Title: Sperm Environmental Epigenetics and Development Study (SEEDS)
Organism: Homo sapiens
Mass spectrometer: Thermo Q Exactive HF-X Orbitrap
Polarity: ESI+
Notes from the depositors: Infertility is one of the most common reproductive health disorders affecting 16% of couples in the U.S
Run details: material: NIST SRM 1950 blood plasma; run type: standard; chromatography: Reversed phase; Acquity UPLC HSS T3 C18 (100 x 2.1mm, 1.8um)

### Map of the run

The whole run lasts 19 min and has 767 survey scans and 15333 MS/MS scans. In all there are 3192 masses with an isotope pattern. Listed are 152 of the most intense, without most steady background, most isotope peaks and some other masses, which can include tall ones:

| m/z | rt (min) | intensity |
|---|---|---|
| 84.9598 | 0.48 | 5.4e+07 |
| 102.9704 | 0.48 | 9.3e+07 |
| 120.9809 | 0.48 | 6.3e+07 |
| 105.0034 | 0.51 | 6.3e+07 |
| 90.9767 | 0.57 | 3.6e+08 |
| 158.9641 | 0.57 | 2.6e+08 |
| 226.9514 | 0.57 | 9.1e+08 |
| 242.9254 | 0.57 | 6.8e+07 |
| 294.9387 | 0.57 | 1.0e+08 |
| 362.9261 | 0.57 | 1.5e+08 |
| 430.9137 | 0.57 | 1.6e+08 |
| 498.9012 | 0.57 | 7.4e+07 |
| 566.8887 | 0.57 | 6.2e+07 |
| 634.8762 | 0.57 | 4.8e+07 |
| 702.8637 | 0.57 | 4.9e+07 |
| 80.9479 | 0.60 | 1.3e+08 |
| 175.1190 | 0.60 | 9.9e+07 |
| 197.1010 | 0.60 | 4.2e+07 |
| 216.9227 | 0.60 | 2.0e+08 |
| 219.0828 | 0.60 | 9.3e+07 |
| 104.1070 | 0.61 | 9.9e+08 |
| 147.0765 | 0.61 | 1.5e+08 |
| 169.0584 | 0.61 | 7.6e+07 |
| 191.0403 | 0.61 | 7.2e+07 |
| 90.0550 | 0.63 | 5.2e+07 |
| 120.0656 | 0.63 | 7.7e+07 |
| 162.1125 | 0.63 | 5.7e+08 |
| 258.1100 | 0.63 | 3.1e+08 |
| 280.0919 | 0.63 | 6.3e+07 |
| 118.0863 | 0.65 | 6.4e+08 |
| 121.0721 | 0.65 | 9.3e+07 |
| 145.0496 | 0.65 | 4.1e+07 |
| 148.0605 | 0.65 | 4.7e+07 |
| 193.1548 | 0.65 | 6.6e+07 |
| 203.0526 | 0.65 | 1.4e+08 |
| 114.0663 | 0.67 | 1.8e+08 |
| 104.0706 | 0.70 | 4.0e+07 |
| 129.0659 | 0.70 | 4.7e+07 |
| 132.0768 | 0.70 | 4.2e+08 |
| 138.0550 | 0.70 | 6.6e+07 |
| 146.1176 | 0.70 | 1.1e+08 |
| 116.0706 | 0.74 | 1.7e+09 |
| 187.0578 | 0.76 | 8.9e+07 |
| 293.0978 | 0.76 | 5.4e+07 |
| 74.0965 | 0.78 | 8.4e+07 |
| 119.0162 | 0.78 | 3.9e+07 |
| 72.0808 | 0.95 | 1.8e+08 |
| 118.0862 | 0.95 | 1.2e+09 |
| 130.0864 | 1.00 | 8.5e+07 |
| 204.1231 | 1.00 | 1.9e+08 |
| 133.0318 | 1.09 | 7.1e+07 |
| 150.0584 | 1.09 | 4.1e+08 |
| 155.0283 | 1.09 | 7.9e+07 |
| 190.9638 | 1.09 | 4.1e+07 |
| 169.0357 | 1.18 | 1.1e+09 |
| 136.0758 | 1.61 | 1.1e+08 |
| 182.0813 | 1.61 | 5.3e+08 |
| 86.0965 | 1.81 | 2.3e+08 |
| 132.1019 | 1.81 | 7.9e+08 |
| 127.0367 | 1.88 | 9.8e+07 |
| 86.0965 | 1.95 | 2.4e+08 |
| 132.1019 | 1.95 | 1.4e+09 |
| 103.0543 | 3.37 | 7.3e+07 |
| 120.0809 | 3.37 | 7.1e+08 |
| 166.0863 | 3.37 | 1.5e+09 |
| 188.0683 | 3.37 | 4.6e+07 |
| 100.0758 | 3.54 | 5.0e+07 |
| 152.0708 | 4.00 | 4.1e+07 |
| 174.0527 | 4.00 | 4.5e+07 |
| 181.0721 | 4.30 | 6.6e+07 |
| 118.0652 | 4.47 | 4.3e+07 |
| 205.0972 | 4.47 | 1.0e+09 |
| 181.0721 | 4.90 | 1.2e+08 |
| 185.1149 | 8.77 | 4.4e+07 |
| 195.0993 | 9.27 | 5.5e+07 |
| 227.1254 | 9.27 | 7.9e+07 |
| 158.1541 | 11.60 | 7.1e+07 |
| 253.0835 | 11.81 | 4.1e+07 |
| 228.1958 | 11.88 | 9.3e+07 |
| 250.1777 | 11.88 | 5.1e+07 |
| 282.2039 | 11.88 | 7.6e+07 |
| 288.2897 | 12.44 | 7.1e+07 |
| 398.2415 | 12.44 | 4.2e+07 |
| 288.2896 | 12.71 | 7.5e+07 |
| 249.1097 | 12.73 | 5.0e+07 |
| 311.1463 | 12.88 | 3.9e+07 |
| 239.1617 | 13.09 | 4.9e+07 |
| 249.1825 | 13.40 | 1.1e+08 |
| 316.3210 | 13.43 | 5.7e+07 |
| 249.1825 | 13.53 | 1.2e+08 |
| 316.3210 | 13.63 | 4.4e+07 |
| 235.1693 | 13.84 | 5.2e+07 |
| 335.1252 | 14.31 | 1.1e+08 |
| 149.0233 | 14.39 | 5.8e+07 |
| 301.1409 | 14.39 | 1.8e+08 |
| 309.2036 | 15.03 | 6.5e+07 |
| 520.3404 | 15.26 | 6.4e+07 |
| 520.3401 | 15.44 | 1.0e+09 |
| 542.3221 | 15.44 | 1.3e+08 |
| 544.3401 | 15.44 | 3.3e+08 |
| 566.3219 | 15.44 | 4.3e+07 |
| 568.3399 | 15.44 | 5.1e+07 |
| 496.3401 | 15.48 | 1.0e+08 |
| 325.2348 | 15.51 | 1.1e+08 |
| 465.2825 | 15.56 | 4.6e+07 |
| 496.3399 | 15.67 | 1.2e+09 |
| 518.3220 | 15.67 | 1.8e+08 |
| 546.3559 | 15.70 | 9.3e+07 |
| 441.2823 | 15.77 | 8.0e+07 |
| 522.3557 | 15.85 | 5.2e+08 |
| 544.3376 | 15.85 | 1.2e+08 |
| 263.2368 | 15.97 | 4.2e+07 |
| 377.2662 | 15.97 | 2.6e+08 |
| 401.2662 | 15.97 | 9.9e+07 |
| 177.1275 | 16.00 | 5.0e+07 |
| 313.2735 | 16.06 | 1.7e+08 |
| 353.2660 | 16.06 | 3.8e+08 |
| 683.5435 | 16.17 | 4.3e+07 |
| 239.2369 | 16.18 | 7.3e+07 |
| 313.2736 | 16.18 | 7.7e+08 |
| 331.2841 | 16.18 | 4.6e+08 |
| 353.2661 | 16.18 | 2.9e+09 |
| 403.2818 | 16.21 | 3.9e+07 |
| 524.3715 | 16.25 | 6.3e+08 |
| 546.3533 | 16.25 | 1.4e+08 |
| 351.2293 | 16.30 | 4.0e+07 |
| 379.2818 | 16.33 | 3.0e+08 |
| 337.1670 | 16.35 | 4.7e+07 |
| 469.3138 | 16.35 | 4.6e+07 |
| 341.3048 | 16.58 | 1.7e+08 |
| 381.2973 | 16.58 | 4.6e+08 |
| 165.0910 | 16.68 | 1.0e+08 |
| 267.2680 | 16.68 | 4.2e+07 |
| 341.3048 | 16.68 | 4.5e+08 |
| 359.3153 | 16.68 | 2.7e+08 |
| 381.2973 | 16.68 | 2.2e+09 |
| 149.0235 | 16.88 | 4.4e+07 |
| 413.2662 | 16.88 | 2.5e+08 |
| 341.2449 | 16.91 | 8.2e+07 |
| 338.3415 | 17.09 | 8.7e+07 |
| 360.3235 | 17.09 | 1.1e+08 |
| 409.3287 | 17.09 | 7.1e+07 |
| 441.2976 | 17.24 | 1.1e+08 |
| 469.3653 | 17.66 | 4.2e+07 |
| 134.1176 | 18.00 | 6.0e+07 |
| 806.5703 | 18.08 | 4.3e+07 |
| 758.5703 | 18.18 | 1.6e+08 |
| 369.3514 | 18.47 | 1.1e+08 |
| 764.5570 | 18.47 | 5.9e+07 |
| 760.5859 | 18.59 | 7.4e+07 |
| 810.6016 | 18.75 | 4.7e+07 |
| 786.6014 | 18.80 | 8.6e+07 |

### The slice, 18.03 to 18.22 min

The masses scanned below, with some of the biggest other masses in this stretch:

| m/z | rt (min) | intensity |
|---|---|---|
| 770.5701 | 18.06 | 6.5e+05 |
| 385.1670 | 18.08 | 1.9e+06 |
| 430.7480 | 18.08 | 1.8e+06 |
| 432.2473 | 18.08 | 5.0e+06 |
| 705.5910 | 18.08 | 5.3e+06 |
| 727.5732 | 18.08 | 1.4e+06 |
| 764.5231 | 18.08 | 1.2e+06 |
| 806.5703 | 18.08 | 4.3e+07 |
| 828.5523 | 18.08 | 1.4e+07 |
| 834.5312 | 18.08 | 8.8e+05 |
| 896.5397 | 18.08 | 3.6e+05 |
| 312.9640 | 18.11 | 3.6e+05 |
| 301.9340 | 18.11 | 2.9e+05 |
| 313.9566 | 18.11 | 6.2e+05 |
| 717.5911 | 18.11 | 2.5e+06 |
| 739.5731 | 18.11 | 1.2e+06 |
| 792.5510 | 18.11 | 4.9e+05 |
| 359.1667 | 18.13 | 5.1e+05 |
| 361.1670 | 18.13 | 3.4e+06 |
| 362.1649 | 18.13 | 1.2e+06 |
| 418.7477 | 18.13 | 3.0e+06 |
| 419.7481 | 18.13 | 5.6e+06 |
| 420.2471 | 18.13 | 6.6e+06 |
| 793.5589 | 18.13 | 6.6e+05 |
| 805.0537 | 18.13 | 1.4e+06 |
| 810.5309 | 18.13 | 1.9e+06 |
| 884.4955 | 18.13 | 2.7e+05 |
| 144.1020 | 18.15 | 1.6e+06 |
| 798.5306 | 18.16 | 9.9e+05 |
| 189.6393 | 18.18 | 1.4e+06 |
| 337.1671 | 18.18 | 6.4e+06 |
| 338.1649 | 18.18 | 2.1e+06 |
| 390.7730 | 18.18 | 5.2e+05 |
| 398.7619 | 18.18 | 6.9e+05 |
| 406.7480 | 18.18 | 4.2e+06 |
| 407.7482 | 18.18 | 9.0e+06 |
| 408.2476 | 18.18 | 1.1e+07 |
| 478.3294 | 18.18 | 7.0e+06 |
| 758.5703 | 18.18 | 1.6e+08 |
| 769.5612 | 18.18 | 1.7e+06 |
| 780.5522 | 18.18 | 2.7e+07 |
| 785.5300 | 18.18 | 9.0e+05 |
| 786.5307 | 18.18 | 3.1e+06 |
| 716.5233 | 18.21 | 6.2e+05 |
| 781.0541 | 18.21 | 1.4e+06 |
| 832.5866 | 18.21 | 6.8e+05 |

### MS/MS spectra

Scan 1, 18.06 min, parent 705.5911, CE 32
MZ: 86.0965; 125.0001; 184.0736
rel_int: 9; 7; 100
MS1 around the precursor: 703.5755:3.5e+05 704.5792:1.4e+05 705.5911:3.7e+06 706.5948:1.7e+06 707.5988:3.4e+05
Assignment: Fragments are those of a sphingomyelin. Mass fits SM 34:0;O2, C39H81N2O6P, as [M+H]+.
Peak assignments:
  m/z 184.0736 C5H15NO4P+
  m/z 125.0001 C2H6O4P+
  m/z 86.0965 C5H12N+

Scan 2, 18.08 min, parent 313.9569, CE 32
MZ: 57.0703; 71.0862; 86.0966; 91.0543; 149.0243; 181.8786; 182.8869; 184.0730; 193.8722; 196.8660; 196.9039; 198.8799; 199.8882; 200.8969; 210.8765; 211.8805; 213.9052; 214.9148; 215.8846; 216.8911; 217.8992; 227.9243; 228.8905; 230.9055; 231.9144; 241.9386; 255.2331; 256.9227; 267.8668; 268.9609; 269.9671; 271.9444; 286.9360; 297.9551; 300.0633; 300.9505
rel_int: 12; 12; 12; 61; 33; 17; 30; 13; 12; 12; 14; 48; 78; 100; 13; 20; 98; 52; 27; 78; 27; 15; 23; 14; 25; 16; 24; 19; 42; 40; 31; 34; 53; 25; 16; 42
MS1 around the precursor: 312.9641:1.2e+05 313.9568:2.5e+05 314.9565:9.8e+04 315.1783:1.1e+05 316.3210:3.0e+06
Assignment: Reads as inorganic or metal-containing ion. Confidence 0.80.

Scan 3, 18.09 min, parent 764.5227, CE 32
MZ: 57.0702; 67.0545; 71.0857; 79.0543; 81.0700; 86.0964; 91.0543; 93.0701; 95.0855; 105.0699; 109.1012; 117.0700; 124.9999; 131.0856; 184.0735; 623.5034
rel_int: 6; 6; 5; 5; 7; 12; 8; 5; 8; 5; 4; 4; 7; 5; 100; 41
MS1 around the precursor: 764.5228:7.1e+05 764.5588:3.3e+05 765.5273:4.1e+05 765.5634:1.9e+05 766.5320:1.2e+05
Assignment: Ion formula probably C43H75NO8P+. Confidence 0.76. Class: Glycerophospholipids.
Peak assignments:
  m/z 623.5034 C41H67O4+ loss of C2H8NO4P
  m/z 184.0735 C5H15NO4P+
  m/z 131.0856 C10H11+
  m/z 124.9999 C2H6O4P+
  m/z 117.0700 C9H9+
  m/z 109.1012 C8H13+
  m/z 105.0699 C8H9+
  m/z 95.0855 C7H11+
  m/z 93.0701 C7H9+
  m/z 91.0543 C7H7+
  m/z 86.0964 C5H12N+
  m/z 81.0700 C6H9+
  m/z 79.0543 C6H7+
  m/z 71.0857 C5H11+
  m/z 67.0545 C5H7+
  m/z 57.0702 C4H9+

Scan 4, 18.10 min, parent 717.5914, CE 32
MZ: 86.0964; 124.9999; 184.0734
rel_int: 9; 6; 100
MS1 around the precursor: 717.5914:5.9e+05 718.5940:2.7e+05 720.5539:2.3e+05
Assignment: sphingomyelin; SM 35:1;O2; C40H81N2O6P; [M+H]+.
Peak assignments:
  m/z 184.0734 C5H15NO4P+
  m/z 124.9999 C2H6O4P+
  m/z 86.0964 C5H12N+

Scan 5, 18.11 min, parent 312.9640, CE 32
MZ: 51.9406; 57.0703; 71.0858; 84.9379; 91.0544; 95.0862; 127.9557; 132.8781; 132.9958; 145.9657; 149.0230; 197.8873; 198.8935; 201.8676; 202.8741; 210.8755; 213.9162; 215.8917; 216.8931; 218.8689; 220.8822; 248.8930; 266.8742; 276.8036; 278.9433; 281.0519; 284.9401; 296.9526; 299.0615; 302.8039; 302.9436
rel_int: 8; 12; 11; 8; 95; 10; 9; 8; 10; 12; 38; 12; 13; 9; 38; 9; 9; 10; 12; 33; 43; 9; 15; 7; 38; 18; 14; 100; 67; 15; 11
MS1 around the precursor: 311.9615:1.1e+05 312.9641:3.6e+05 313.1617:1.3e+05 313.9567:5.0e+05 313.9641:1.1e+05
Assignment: Fragments with one fitting formula: 95.0862 C7H11+, 91.0544 C7H7+, 71.0858 C5H11+, 57.0703 C4H9+. Formula: undetermined. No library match.

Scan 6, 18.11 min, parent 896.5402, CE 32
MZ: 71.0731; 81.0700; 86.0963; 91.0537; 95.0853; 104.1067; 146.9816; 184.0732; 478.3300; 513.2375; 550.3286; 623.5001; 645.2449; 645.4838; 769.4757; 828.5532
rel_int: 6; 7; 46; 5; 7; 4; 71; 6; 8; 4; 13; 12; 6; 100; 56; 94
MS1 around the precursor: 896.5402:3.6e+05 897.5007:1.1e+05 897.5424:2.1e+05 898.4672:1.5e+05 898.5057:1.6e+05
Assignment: Fragments with one fitting formula: 95.0853 C7H11+, 86.0963 C5H12N+, 81.0700 C6H9+. Formula: undetermined. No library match.

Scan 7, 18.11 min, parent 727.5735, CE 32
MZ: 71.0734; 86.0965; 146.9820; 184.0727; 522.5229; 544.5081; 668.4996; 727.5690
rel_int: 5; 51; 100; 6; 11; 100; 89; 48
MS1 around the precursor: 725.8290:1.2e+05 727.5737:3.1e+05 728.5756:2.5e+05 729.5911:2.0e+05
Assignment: Comes out with scan 1, and the two masses fit one molecule, C39H81N2O6P, as [M+H]+ there and [M+Na]+ here. That would make the ion C39H81N2NaO6P+.
Peak assignments:
  m/z 727.5690 C39H81N2NaO6P+ (precursor)
  m/z 668.4996 C36H72NNaO6P+ loss of C3H9N
  m/z 146.9820 C2H5NaO4P+
  m/z 86.0965 C5H12N+

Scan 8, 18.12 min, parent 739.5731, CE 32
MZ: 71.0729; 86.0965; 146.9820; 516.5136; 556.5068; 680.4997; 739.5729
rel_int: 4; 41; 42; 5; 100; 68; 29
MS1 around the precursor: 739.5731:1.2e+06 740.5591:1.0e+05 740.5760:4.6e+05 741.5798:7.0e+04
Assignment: Comes out with scan 4, and the two masses fit one molecule, C40H81N2O6P, as [M+H]+ there and [M+Na]+ here. That would make the ion C40H81N2NaO6P+.
Peak assignments:
  m/z 739.5729 C40H81N2NaO6P+ (precursor)
  m/z 680.4997 C37H72NNaO6P+ loss of C3H9N
  m/z 556.5068 C35H67NNaO2+ loss of C5H14NO4P
  m/z 146.9820 C2H5NaO4P+
  m/z 86.0965 C5H12N+

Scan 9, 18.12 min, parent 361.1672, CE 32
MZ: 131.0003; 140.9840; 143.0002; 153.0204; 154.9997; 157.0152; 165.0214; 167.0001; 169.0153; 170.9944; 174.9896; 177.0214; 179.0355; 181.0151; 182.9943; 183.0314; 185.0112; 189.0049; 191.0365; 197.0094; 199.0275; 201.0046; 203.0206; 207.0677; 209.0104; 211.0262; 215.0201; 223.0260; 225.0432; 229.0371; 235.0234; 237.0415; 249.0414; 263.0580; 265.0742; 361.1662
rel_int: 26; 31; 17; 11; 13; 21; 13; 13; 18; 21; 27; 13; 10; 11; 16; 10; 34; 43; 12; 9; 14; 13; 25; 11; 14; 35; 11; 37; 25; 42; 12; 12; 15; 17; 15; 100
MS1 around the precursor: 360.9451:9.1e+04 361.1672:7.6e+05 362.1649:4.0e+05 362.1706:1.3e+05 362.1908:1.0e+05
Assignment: Reads as metal adduct ion. Confidence 0.87.

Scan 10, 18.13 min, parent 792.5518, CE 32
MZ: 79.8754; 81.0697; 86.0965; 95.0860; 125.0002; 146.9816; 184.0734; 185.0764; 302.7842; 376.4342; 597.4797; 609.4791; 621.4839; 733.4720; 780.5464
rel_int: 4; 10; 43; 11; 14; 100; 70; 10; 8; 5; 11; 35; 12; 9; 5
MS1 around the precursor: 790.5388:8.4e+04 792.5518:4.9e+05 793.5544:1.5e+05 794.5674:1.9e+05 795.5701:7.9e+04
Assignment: Ion formula probably C43H80NNaO8P+. Confidence 0.66.
Peak assignments:
  m/z 146.9816 C2H5NaO4P+
  m/z 95.0860 C7H11+
  m/z 86.0965 C5H12N+
  m/z 81.0697 C6H9+

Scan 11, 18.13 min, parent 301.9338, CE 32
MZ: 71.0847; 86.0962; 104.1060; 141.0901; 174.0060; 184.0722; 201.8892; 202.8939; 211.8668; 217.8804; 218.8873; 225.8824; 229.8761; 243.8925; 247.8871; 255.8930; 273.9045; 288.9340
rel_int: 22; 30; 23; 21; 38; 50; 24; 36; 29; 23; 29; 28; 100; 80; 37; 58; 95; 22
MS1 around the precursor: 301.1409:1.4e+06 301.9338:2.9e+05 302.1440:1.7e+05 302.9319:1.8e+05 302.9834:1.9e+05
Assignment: Reads as inorganic or metal-containing ion. Confidence 0.80. The spectrum may be mixed.

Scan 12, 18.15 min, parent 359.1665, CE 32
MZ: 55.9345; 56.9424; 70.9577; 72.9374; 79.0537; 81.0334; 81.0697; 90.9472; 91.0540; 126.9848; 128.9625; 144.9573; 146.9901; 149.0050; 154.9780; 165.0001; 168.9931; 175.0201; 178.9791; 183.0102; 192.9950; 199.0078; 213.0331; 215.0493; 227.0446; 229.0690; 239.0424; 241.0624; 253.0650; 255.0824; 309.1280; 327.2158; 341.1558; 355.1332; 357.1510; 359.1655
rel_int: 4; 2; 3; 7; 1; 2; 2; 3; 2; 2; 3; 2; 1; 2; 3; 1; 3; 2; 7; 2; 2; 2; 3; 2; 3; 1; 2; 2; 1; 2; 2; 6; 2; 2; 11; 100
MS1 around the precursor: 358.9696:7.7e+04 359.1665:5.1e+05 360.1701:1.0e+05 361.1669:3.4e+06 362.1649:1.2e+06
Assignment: Mass differences fit H2O to 341.1558. Fragments with one fitting formula: 91.0540 C7H7+, 81.0697 C6H9+, 81.0334 C5H5O+. Formula: undetermined. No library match.

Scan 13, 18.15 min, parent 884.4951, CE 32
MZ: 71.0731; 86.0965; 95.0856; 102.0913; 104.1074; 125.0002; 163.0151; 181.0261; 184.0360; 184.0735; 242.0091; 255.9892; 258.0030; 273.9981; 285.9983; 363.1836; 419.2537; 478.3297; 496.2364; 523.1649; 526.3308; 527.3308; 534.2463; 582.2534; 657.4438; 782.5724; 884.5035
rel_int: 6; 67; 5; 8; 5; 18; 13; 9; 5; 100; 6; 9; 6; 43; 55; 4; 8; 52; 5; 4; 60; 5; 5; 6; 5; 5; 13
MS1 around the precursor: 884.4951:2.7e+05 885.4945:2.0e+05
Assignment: Fragments with one fitting formula: 104.1074 C5H14NO+, 102.0913 C5H12NO+, 95.0856 C7H11+, 86.0965 C5H12N+. Formula: undetermined. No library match.

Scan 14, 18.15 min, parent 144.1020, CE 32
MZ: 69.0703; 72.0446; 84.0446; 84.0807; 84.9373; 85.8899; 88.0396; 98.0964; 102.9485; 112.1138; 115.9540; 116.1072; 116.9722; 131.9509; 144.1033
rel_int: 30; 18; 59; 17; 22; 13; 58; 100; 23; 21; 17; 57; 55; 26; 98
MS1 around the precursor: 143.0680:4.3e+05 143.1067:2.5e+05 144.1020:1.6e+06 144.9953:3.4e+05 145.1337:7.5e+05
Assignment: Composition C7H14NO2+; not identified further. Confidence 0.98. Class: Carboxylic acids and derivatives.
Peak assignments:
  m/z 144.1033 C7H14NO2+ (precursor)
  m/z 116.1072 C6H14NO+ loss of CO
  m/z 98.0964 C6H12N+ loss of CH2O2
  m/z 88.0396 C3H6NO2+ loss of C4H8
  m/z 84.0807 C5H10N+ loss of C2H4O2
  m/z 84.0446 C4H6NO+ loss of C3H8O
  m/z 72.0446 C3H6NO+ loss of C4H8O
  m/z 69.0703 C5H9+ loss of C2H5NO2

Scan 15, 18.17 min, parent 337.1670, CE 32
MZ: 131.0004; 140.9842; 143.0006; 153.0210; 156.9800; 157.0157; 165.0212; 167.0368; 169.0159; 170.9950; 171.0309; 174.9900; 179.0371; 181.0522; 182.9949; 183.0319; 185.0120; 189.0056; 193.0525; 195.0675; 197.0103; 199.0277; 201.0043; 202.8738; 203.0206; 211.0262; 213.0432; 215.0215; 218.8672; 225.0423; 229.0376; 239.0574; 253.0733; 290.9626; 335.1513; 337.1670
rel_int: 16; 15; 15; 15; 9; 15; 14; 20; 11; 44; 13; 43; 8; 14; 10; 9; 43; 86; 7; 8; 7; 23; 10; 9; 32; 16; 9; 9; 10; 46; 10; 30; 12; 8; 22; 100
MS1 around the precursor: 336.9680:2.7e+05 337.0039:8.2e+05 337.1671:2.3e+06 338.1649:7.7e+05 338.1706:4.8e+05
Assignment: Reads as metal adduct ion. Confidence 0.88.

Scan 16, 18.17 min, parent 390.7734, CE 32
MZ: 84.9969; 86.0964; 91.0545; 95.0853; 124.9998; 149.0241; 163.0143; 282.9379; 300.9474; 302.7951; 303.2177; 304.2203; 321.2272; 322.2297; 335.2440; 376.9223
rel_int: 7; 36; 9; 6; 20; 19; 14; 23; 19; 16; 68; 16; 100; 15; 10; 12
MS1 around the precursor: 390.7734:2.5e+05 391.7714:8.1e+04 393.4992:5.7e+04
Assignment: Fragments with one fitting formula: 95.0853 C7H11+, 91.0545 C7H7+, 86.0964 C5H12N+. Formula: undetermined. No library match.

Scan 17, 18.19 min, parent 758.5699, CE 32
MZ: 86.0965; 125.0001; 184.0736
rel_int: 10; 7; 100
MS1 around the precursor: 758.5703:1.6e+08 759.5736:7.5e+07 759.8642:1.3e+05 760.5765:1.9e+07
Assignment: [M+H]+ of PC 34:2, C42H80NO8P. Confidence 0.98.
Peak assignments:
  m/z 184.0736 C5H15NO4P+
  m/z 125.0001 C2H6O4P+
  m/z 86.0965 C5H12N+

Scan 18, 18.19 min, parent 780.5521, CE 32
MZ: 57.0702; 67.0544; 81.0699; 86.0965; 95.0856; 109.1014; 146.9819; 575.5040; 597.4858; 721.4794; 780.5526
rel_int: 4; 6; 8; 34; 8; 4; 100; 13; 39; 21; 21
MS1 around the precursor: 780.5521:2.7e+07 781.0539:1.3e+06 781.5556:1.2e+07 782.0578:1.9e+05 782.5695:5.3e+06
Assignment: Appears at about the same time as scan 17, and together they fit one molecule, C42H80NO8P, as [M+H]+ there and [M+Na]+ here. The ion is then C42H80NNaO8P+.
Peak assignments:
  m/z 780.5526 C42H80NNaO8P+ (precursor)
  m/z 721.4794 C39H71NaO8P+ loss of C3H9N
  m/z 575.5040 C37H67O4+
  m/z 146.9819 C2H5NaO4P+
  m/z 109.1014 C8H13+
  m/z 95.0856 C7H11+
  m/z 86.0965 C5H12N+
  m/z 81.0699 C6H9+
  m/z 67.0544 C5H7+
  m/z 57.0702 C4H9+

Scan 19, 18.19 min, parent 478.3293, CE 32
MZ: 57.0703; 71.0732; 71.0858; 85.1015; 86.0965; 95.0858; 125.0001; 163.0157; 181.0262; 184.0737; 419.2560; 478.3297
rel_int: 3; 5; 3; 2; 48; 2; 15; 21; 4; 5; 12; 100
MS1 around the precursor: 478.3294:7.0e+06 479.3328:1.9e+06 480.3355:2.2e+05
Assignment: Likely the lipid LPC 16:0 (C24H50NO7P, [M+H-H2O]+). Confidence 0.82.
Peak assignments:
  m/z 478.3297 C24H49NO6P+ (precursor)
  m/z 419.2560 C21H40O6P+ loss of C3H9N
  m/z 184.0737 C5H15NO4P+
  m/z 181.0262 C5H10O5P+
  m/z 163.0157 C5H8O4P+
  m/z 125.0001 C2H6O4P+
  m/z 95.0858 C7H11+
  m/z 86.0965 C5H12N+
  m/z 85.1015 C6H13+
  m/z 71.0858 C5H11+
  m/z 57.0703 C4H9+

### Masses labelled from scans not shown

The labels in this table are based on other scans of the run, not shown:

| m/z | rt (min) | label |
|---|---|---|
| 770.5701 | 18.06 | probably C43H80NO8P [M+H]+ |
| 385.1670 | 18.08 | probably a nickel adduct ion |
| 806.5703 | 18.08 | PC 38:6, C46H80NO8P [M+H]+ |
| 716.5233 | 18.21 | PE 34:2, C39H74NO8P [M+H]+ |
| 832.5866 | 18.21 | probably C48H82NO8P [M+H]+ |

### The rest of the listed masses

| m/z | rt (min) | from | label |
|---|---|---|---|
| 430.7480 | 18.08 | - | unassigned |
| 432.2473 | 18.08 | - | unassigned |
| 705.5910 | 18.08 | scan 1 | SM 34:0;O2, C39H81N2O6P [M+H]+ |
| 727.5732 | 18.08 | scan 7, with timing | probably [M+Na]+ of the molecule that gives 705.5910 (SM 34:0;O2) |
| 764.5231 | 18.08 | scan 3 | tentatively C43H75NO8P+ |
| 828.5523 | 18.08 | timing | probably [M+Na]+ of the molecule that gives 806.5703 (PC 38:6) |
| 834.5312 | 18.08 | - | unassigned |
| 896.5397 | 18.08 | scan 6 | unassigned |
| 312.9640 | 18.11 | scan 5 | unassigned |
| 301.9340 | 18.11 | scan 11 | probably an inorganic or metal-containing ion |
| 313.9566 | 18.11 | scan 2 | probably an inorganic or metal-containing ion |
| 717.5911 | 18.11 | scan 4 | SM 35:1;O2, C40H81N2O6P [M+H]+ |
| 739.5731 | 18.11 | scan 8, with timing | probably [M+Na]+ of the molecule that gives 717.5911 (SM 35:1;O2) |
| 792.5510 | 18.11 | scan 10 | tentatively C43H80NNaO8P+ |
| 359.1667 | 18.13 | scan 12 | unassigned |
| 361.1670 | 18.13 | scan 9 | probably a metal adduct ion |
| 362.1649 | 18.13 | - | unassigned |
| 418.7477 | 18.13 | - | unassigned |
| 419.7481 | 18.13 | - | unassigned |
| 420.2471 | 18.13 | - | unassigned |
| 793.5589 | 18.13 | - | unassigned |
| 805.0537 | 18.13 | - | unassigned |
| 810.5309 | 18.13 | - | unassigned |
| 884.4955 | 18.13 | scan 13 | unassigned |
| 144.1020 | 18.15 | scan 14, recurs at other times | C7H14NO2+ (perhaps background, or a peak's tail) |
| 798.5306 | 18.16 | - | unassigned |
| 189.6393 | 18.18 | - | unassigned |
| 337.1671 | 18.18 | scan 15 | probably a metal adduct ion |
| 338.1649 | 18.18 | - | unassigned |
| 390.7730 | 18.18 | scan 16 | unassigned |
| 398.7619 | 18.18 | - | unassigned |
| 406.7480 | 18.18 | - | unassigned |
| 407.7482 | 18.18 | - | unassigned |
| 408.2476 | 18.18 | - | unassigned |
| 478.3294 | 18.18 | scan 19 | likely LPC 16:0, C24H50NO7P [M+H-H2O]+ |
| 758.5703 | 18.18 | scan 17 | PC 34:2, C42H80NO8P [M+H]+ |
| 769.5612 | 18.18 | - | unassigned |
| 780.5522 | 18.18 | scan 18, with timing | probably [M+Na]+ of the molecule that gives 758.5703 (PC 34:2) |
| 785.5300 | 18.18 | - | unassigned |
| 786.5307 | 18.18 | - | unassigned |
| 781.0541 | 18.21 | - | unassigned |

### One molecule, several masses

- At 18.08 min, 2 masses probably come from one molecule, SM 34:0;O2 (C39H81N2O6P): 705.5910 [M+H]+ and 727.5732 [M+Na]+.
- At 18.08 min, 2 masses probably come from one molecule, PC 38:6 (C46H80NO8P): 806.5703 [M+H]+ and 828.5523 [M+Na]+.
- At 18.11 min, 2 masses probably come from one molecule, SM 35:1;O2 (C40H81N2O6P): 717.5911 [M+H]+ and 739.5731 [M+Na]+.
- At 18.18 min, 2 masses probably come from one molecule, PC 34:2 (C42H80NO8P): 758.5703 [M+H]+ and 780.5522 [M+Na]+.